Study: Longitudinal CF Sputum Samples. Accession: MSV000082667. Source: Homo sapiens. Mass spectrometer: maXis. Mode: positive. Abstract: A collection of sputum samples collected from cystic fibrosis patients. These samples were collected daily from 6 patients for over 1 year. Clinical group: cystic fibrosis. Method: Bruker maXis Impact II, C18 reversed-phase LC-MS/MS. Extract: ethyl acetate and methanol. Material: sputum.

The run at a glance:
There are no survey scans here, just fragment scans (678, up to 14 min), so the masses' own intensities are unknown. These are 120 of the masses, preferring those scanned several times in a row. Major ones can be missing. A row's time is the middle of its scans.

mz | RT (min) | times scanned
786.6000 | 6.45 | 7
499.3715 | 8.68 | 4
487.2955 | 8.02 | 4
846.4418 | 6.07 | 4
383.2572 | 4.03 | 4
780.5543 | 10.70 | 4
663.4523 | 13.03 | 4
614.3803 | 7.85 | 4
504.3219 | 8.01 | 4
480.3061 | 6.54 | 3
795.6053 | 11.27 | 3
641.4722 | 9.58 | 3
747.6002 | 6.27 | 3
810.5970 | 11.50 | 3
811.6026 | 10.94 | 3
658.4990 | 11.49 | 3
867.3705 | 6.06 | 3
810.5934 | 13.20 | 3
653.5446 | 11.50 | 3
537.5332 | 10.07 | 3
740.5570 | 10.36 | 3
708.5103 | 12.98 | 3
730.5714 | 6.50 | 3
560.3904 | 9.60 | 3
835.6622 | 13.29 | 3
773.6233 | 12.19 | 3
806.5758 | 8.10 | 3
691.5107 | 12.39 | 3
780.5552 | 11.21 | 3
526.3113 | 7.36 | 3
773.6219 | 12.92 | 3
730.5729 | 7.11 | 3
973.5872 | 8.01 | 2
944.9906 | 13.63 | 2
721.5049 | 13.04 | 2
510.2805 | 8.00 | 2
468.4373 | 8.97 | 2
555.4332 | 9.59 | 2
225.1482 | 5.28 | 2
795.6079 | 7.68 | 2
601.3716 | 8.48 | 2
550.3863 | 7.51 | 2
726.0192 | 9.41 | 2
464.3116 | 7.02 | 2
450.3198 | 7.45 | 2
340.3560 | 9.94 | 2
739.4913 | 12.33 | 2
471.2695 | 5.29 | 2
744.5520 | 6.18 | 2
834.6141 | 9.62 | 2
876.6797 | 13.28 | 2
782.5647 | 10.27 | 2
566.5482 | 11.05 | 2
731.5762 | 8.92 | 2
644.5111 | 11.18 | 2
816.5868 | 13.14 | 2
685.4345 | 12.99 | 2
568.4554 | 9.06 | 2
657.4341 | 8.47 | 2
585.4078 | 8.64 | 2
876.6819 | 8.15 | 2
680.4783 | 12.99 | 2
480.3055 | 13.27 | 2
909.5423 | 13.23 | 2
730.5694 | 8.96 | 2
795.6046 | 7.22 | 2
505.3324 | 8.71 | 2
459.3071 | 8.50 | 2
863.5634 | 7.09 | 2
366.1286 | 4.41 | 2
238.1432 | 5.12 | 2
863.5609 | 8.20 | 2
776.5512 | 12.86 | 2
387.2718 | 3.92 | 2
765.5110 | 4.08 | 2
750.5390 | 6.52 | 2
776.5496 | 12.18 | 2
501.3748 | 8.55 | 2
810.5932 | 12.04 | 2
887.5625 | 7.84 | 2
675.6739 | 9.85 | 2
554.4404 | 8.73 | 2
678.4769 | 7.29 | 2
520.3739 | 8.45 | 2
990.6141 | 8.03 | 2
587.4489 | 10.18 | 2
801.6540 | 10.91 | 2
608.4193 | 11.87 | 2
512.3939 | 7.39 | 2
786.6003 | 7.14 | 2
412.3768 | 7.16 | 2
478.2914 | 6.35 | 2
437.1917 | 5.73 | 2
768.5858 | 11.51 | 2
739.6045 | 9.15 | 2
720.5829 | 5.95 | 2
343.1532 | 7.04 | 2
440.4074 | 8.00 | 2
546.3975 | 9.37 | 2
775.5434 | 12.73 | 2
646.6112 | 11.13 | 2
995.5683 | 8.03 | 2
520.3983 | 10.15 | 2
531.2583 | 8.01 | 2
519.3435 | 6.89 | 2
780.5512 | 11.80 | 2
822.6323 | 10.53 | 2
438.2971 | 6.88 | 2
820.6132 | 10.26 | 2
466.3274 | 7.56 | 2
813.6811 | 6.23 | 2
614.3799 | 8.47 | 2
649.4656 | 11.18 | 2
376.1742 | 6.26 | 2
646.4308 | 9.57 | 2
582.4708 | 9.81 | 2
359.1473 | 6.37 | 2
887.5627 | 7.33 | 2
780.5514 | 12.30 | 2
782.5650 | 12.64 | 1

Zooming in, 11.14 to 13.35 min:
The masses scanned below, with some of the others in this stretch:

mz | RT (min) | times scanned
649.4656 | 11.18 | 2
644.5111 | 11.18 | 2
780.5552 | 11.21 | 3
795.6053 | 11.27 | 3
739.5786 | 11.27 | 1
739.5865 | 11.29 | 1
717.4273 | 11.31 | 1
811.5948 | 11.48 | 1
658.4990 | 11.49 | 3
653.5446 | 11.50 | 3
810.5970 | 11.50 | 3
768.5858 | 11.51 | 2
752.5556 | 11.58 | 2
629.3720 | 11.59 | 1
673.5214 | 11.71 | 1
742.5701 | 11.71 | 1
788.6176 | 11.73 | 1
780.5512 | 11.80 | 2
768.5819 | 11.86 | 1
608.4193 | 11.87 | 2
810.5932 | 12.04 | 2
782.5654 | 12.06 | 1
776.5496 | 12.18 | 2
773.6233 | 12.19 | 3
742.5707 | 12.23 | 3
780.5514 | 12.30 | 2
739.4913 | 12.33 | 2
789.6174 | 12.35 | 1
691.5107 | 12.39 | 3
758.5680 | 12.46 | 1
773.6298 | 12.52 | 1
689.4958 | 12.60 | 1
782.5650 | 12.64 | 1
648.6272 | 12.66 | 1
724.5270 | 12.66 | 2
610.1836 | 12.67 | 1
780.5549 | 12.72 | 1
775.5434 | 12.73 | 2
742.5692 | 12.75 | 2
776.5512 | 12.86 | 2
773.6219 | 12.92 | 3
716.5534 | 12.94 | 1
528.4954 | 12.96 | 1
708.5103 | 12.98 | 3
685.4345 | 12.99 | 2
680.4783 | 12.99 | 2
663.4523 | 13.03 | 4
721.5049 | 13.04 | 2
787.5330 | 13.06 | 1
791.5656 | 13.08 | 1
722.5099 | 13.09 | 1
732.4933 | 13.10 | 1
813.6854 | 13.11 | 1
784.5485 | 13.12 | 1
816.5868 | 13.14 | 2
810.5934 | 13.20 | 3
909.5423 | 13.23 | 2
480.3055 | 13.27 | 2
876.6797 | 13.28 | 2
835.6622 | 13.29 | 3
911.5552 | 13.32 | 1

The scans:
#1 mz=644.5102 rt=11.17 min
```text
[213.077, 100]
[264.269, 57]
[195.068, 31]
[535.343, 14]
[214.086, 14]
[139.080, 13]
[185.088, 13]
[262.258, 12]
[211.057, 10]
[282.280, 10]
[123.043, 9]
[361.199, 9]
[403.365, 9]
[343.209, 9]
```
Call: [M+H]+ of HexCer 18:1;O2/12:0, C36H69NO8 (rule-based lipid annotation).
Peak assignments:
343.209: C18H31O6+
282.280: C18H36NO+
264.269: C18H34N+
214.086: C13H12NO2+
213.077: C10H13O5+
123.043: C7H7O2+

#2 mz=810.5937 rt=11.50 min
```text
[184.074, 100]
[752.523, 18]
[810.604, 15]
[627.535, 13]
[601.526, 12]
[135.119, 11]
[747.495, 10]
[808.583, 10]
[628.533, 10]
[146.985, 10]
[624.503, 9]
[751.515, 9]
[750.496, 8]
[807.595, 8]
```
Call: Ion formula probably C46H85NO8P+. Class: Glycerophospholipids.
Peak assignments:
810.604: C46H85NO8P+ (precursor)
752.523: C42H75NO8P+ (C4H10 lost)
627.535: C41H71O4+ (C5H14NO4P lost)
146.985: C4H4O4P+

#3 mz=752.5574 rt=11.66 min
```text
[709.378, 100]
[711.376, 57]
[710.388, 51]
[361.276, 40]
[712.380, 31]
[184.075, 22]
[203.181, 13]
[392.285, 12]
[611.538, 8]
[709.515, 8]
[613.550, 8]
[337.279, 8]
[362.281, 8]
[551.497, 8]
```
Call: Ion formula probably C43H79NO7P+. Much of the strong signal is not assigned to this ion.

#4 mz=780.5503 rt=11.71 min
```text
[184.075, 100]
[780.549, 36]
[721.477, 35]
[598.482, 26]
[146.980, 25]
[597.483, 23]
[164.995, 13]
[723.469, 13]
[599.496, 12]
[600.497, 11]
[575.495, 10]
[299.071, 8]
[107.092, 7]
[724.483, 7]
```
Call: Ion C44H79NO8P+, likely [M+H]+ of C44H78NO8P; structure open. Class: Glycerophospholipids.
Peak assignments:
780.549: C44H79NO8P+ (precursor)
724.483: C40H71NO8P+ (C4H8 lost)
721.477: C41H70O8P+ (C3H9N lost)
600.497: C38H66NO4+ (C6H13O4P lost)
164.995: C4H6O5P+

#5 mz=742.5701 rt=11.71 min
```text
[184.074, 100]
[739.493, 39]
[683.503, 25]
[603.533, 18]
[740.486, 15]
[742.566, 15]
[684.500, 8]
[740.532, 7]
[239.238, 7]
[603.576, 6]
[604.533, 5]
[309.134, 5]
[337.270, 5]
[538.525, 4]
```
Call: Ion C42H81NO7P+, likely [M+H]+ of C42H80NO7P; structure open. Class: Glycerophospholipids.
Peak assignments:
742.566: C42H81NO7P+ (precursor)
684.500: C38H71NO7P+ (C4H10 lost)
683.503: C39H72O7P+ (C3H9N lost)
603.533: C39H71O4+ (C3H10NO3P lost)
239.238: C16H31O+

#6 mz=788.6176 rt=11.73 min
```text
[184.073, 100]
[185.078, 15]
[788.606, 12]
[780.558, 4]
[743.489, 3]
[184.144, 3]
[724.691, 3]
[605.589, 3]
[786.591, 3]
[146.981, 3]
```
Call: Ion C44H87NO8P+, likely [M+H]+ of C44H86NO8P; structure open. Class: Glycerophospholipids.

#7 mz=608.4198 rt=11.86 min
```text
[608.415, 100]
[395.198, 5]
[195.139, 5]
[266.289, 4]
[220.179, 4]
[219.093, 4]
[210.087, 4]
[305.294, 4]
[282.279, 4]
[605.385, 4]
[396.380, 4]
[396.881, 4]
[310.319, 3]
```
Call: Ion formula probably C36H60NNaO3P+. Another ion of the same compound would help confirm this.

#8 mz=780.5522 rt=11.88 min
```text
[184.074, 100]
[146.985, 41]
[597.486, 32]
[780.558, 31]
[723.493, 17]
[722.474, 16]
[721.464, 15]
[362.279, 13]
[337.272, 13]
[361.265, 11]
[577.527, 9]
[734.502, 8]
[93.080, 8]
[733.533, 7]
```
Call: Ion C44H79NO8P+, likely [M+H]+ of C44H78NO8P; structure open. Class: Glycerophospholipids.
Peak assignments:
780.558: C44H79NO8P+ (precursor)
723.493: C41H72O8P+ (C3H7N lost)
722.474: C40H69NO8P+ (C4H10 lost)
577.527: C34H74O4P+
362.279: C19H41NO3P+
337.272: C21H37O3+
146.985: C4H4O4P+

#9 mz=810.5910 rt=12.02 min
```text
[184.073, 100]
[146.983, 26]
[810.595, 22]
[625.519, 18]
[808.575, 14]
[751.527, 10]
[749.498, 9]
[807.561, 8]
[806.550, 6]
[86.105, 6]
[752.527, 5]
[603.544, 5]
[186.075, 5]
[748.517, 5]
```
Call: A weak lead: PC 38:4, C46H84NO8P, [M+H]+. A better scan would help confirm this.
Peak assignments:
810.595: C46H85NO8P+ (precursor)
752.527: C42H75NO8P+ (C4H10 lost)
751.527: C43H76O8P+ (C3H9N lost)
146.983: C4H4O4P+

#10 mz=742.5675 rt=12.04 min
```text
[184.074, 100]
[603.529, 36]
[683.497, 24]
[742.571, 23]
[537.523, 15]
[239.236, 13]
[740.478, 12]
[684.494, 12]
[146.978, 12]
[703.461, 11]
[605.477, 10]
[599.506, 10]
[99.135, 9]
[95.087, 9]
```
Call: A weak lead: PC O-34:3, C42H80NO7P, [M+H]+.
Peak assignments:
742.571: C42H81NO7P+ (precursor)
684.494: C38H71NO7P+ (C4H10 lost)
683.497: C39H72O7P+ (C3H9N lost)
599.506: C39H67O4+
537.523: C35H69O3+
239.236: C16H31O+
95.087: C7H11+

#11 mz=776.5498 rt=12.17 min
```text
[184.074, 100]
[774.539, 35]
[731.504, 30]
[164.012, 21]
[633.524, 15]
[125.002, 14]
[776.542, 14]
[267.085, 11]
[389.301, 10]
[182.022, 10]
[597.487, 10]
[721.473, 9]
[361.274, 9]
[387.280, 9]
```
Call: Ion formula probably C45H79NO7P+. Class: Glycerophospholipids. A better scan would help confirm this.
Peak assignments:
731.504: C43H72O7P+ (C2H7N lost)
389.301: C25H41O3+
361.274: C23H37O3+

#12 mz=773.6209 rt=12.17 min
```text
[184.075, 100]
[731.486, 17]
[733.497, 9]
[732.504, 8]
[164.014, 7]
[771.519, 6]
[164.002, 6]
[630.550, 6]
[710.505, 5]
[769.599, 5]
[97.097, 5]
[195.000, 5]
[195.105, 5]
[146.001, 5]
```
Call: Ion C43H86N2O7P+, likely [M+H]+ of C43H85N2O7P; structure open. A better scan would help confirm this.

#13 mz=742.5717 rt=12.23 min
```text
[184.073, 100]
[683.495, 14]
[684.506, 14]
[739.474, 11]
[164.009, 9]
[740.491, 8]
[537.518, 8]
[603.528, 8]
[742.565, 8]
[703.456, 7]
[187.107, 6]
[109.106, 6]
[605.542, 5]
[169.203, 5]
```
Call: Ion C42H81NO7P+, likely [M+H]+ of C42H80NO7P; structure open. Class: Glycerophospholipids.
Peak assignments:
742.565: C42H81NO7P+ (precursor)
683.495: C39H72O7P+ (C3H9N lost)

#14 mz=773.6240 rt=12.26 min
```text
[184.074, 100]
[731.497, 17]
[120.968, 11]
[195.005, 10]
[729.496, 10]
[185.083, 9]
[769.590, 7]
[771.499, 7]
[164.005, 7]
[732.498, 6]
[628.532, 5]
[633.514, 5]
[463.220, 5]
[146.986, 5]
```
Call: A weak lead: PC O-36:2, C44H86NO7P, [M+H]+. What was isolated is the M+1 isotope of that ion.

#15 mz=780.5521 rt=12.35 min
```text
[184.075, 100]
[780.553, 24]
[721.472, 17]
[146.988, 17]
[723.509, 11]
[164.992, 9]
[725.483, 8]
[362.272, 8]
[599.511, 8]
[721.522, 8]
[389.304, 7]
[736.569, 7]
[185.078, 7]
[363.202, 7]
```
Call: Likely the lipid PC 36:5 (C44H78NO8P, [M+H]+).
Peak assignments:
780.553: C44H79NO8P+ (precursor)
721.472: C41H70O8P+ (C3H9N lost)
389.304: C25H41O3+

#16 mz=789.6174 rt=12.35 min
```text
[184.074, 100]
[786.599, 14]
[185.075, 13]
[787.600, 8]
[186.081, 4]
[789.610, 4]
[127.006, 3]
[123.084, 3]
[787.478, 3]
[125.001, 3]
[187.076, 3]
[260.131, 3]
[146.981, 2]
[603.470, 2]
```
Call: Likely the lipid PC 36:1 (C44H86NO8P, [M+H]+). What was isolated is the M+1 isotope of that ion.

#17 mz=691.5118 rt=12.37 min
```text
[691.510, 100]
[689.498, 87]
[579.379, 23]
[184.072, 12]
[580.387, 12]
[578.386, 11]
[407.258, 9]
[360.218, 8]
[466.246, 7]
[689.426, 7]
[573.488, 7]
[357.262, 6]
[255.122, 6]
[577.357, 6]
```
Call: Ion formula probably C39H72NaO8+. Another ion of the same compound would help confirm this.

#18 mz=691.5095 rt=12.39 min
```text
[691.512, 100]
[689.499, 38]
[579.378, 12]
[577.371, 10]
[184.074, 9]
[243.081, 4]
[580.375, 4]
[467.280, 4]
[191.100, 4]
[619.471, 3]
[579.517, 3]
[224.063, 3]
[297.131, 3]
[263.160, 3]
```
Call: Ion formula probably C39H72NaO8+. Another ion of the same compound would help confirm this.

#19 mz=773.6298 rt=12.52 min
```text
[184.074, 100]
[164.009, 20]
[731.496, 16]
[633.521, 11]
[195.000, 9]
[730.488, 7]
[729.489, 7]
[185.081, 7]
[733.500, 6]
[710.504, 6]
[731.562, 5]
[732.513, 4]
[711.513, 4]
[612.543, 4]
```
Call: A weak lead: PC O-36:2, C44H86NO7P, [M+H]+. What was isolated is the M+1 isotope of that ion.

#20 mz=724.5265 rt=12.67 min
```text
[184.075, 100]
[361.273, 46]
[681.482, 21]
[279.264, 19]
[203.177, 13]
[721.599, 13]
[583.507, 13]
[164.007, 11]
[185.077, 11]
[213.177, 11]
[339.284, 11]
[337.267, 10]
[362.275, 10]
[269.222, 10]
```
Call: Ion formula probably C41H75NO7P+. Class: Glycerophospholipids.
Peak assignments:
681.482: C39H70O7P+ (C2H5N lost)
583.507: C39H67O3+ (C2H8NO4P lost)
361.273: C23H37O3+

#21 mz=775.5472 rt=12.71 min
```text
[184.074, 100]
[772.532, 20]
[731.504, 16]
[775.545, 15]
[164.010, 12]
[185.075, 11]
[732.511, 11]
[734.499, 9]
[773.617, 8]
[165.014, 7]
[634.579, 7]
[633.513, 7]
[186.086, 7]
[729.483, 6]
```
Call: Ion formula probably C45H77NO7P+. Class: Glycerophospholipids. What was isolated is the M+1 isotope of that ion.

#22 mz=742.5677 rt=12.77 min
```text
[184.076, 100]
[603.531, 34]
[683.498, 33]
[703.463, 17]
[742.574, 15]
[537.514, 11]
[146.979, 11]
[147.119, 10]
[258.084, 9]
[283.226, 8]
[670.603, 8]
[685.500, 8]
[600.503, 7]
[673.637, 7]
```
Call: A weak lead: PC O-34:3, C42H80NO7P, [M+H]+.
Peak assignments:
742.574: C42H81NO7P+ (precursor)
683.498: C39H72O7P+ (C3H9N lost)
603.531: C39H71O4+ (C3H10NO3P lost)
283.226: C17H31O3+

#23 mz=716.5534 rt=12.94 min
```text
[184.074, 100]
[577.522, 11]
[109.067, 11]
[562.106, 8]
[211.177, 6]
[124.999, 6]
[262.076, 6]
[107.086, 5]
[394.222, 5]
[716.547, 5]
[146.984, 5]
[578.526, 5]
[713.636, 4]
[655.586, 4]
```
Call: Ion C40H79NO7P+, likely [M+H]+ of C40H78NO7P; structure open. Class: Glycerophospholipids.
Peak assignments:
577.522: C37H69O4+ (C3H10NO3P lost)
146.984: C4H4O4P+
124.999: C2H6O4P+
107.086: C8H11+

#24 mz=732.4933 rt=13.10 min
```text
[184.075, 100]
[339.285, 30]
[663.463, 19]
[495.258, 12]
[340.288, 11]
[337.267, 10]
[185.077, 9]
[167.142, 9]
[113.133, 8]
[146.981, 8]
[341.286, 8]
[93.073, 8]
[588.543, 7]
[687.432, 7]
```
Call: A weak lead: PC O-34:8, C42H70NO7P, [M+H]+.
Peak assignments:
687.432: C40H64O7P+ (C2H7N lost)
167.142: C11H19O+
113.133: C8H17+

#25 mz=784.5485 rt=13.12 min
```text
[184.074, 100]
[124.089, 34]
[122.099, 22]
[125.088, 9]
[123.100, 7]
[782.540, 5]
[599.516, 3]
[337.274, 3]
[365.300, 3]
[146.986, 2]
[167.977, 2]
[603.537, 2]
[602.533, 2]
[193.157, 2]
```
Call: A weak lead: PS O-37:4, C43H78NO9P, [M+H]+.

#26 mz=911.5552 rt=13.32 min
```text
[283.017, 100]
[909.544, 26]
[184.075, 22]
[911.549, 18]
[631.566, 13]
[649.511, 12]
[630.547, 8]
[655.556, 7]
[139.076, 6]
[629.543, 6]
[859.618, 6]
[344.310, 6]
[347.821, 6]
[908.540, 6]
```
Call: A weak lead: PI 38:3, C47H85O13P, [M+Na]+. A better scan would help confirm this.
Peak assignments:
283.017: C6H13NaO9P+
139.076: C8H11O2+

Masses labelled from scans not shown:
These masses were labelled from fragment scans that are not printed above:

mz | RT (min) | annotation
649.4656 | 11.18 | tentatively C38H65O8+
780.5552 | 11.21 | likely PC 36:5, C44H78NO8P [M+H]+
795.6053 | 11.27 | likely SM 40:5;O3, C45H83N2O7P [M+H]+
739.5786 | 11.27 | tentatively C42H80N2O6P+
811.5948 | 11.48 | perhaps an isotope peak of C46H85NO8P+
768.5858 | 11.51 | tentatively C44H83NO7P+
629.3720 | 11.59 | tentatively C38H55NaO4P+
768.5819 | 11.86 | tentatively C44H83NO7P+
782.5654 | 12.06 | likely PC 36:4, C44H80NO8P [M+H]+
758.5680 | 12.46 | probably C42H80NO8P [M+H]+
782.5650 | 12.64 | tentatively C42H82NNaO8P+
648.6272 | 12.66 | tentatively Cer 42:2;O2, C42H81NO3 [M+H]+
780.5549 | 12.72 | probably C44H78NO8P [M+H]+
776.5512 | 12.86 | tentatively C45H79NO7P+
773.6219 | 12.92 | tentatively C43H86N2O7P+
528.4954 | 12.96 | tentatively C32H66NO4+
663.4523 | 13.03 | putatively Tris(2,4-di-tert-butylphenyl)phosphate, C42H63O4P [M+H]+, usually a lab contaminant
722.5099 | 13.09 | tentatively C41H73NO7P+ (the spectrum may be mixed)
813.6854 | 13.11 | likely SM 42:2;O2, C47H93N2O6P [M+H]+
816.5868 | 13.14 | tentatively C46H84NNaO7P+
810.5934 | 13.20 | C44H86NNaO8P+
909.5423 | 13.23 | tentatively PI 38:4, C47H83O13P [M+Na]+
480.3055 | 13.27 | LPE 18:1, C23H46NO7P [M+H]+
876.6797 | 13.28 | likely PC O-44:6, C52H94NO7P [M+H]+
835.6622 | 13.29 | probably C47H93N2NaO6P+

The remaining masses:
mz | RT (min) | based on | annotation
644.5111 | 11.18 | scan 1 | HexCer 18:1;O2/12:0, C36H69NO8 [M+H]+
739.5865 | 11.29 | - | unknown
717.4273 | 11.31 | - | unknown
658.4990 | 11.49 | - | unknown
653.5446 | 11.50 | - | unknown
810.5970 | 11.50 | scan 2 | tentatively C46H85NO8P+
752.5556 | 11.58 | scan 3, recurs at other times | tentatively C43H79NO7P+ (the spectrum may be mixed) (perhaps background, or a peak's tail)
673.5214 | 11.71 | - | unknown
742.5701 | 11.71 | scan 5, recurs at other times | probably C42H80NO7P [M+H]+ (perhaps background, or a peak's tail)
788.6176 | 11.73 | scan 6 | probably C44H86NO8P [M+H]+
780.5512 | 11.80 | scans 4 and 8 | probably C44H78NO8P [M+H]+
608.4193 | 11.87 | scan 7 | tentatively C36H60NNaO3P+
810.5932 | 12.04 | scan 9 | tentatively PC 38:4, C46H84NO8P [M+H]+
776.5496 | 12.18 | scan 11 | tentatively C45H79NO7P+
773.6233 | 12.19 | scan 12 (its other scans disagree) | probably C43H85N2O7P [M+H]+
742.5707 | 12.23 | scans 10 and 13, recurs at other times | tentatively PC O-34:3, C42H80NO7P [M+H]+ (perhaps background, or a peak's tail)
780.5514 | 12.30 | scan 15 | likely PC 36:5, C44H78NO8P [M+H]+
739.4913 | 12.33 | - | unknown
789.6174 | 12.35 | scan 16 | perhaps an isotope peak of C44H87NO8P+
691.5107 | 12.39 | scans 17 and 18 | tentatively C39H72NaO8+
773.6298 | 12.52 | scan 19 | perhaps an isotope peak of C44H87NO7P+
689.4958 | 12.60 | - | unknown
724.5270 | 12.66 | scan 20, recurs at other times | tentatively C41H75NO7P+ (perhaps background, or a peak's tail)
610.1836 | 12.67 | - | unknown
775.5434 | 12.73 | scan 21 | perhaps an isotope peak of C45H77NO7P+
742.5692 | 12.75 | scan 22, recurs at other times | tentatively PC O-34:3, C42H80NO7P [M+H]+ (perhaps background, or a peak's tail)
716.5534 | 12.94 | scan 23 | probably C40H78NO7P [M+H]+
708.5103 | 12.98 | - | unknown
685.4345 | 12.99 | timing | probably [M+Na]+ of the molecule that gives 663.4523 (putatively Tris(2,4-di-tert-butylphenyl)phosphate), usually a lab contaminant
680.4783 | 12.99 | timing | probably [M+NH4]+ of the molecule that gives 663.4523 (putatively Tris(2,4-di-tert-butylphenyl)phosphate), usually a lab contaminant
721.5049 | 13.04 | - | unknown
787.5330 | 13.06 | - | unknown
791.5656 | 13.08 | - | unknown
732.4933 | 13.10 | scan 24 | tentatively PC O-34:8, C42H70NO7P [M+H]+
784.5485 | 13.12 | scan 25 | tentatively PS O-37:4, C43H78NO9P [M+H]+
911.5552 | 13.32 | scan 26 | tentatively PI 38:3, C47H85O13P [M+Na]+

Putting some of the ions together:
- At 13.03 min, 3 masses probably come from one molecule, putatively Tris(2,4-di-tert-butylphenyl)phosphate (C42H63O4P), usually a lab contaminant: 663.4523 [M+H]+, 685.4345 [M+Na]+ and 680.4783 [M+NH4]+.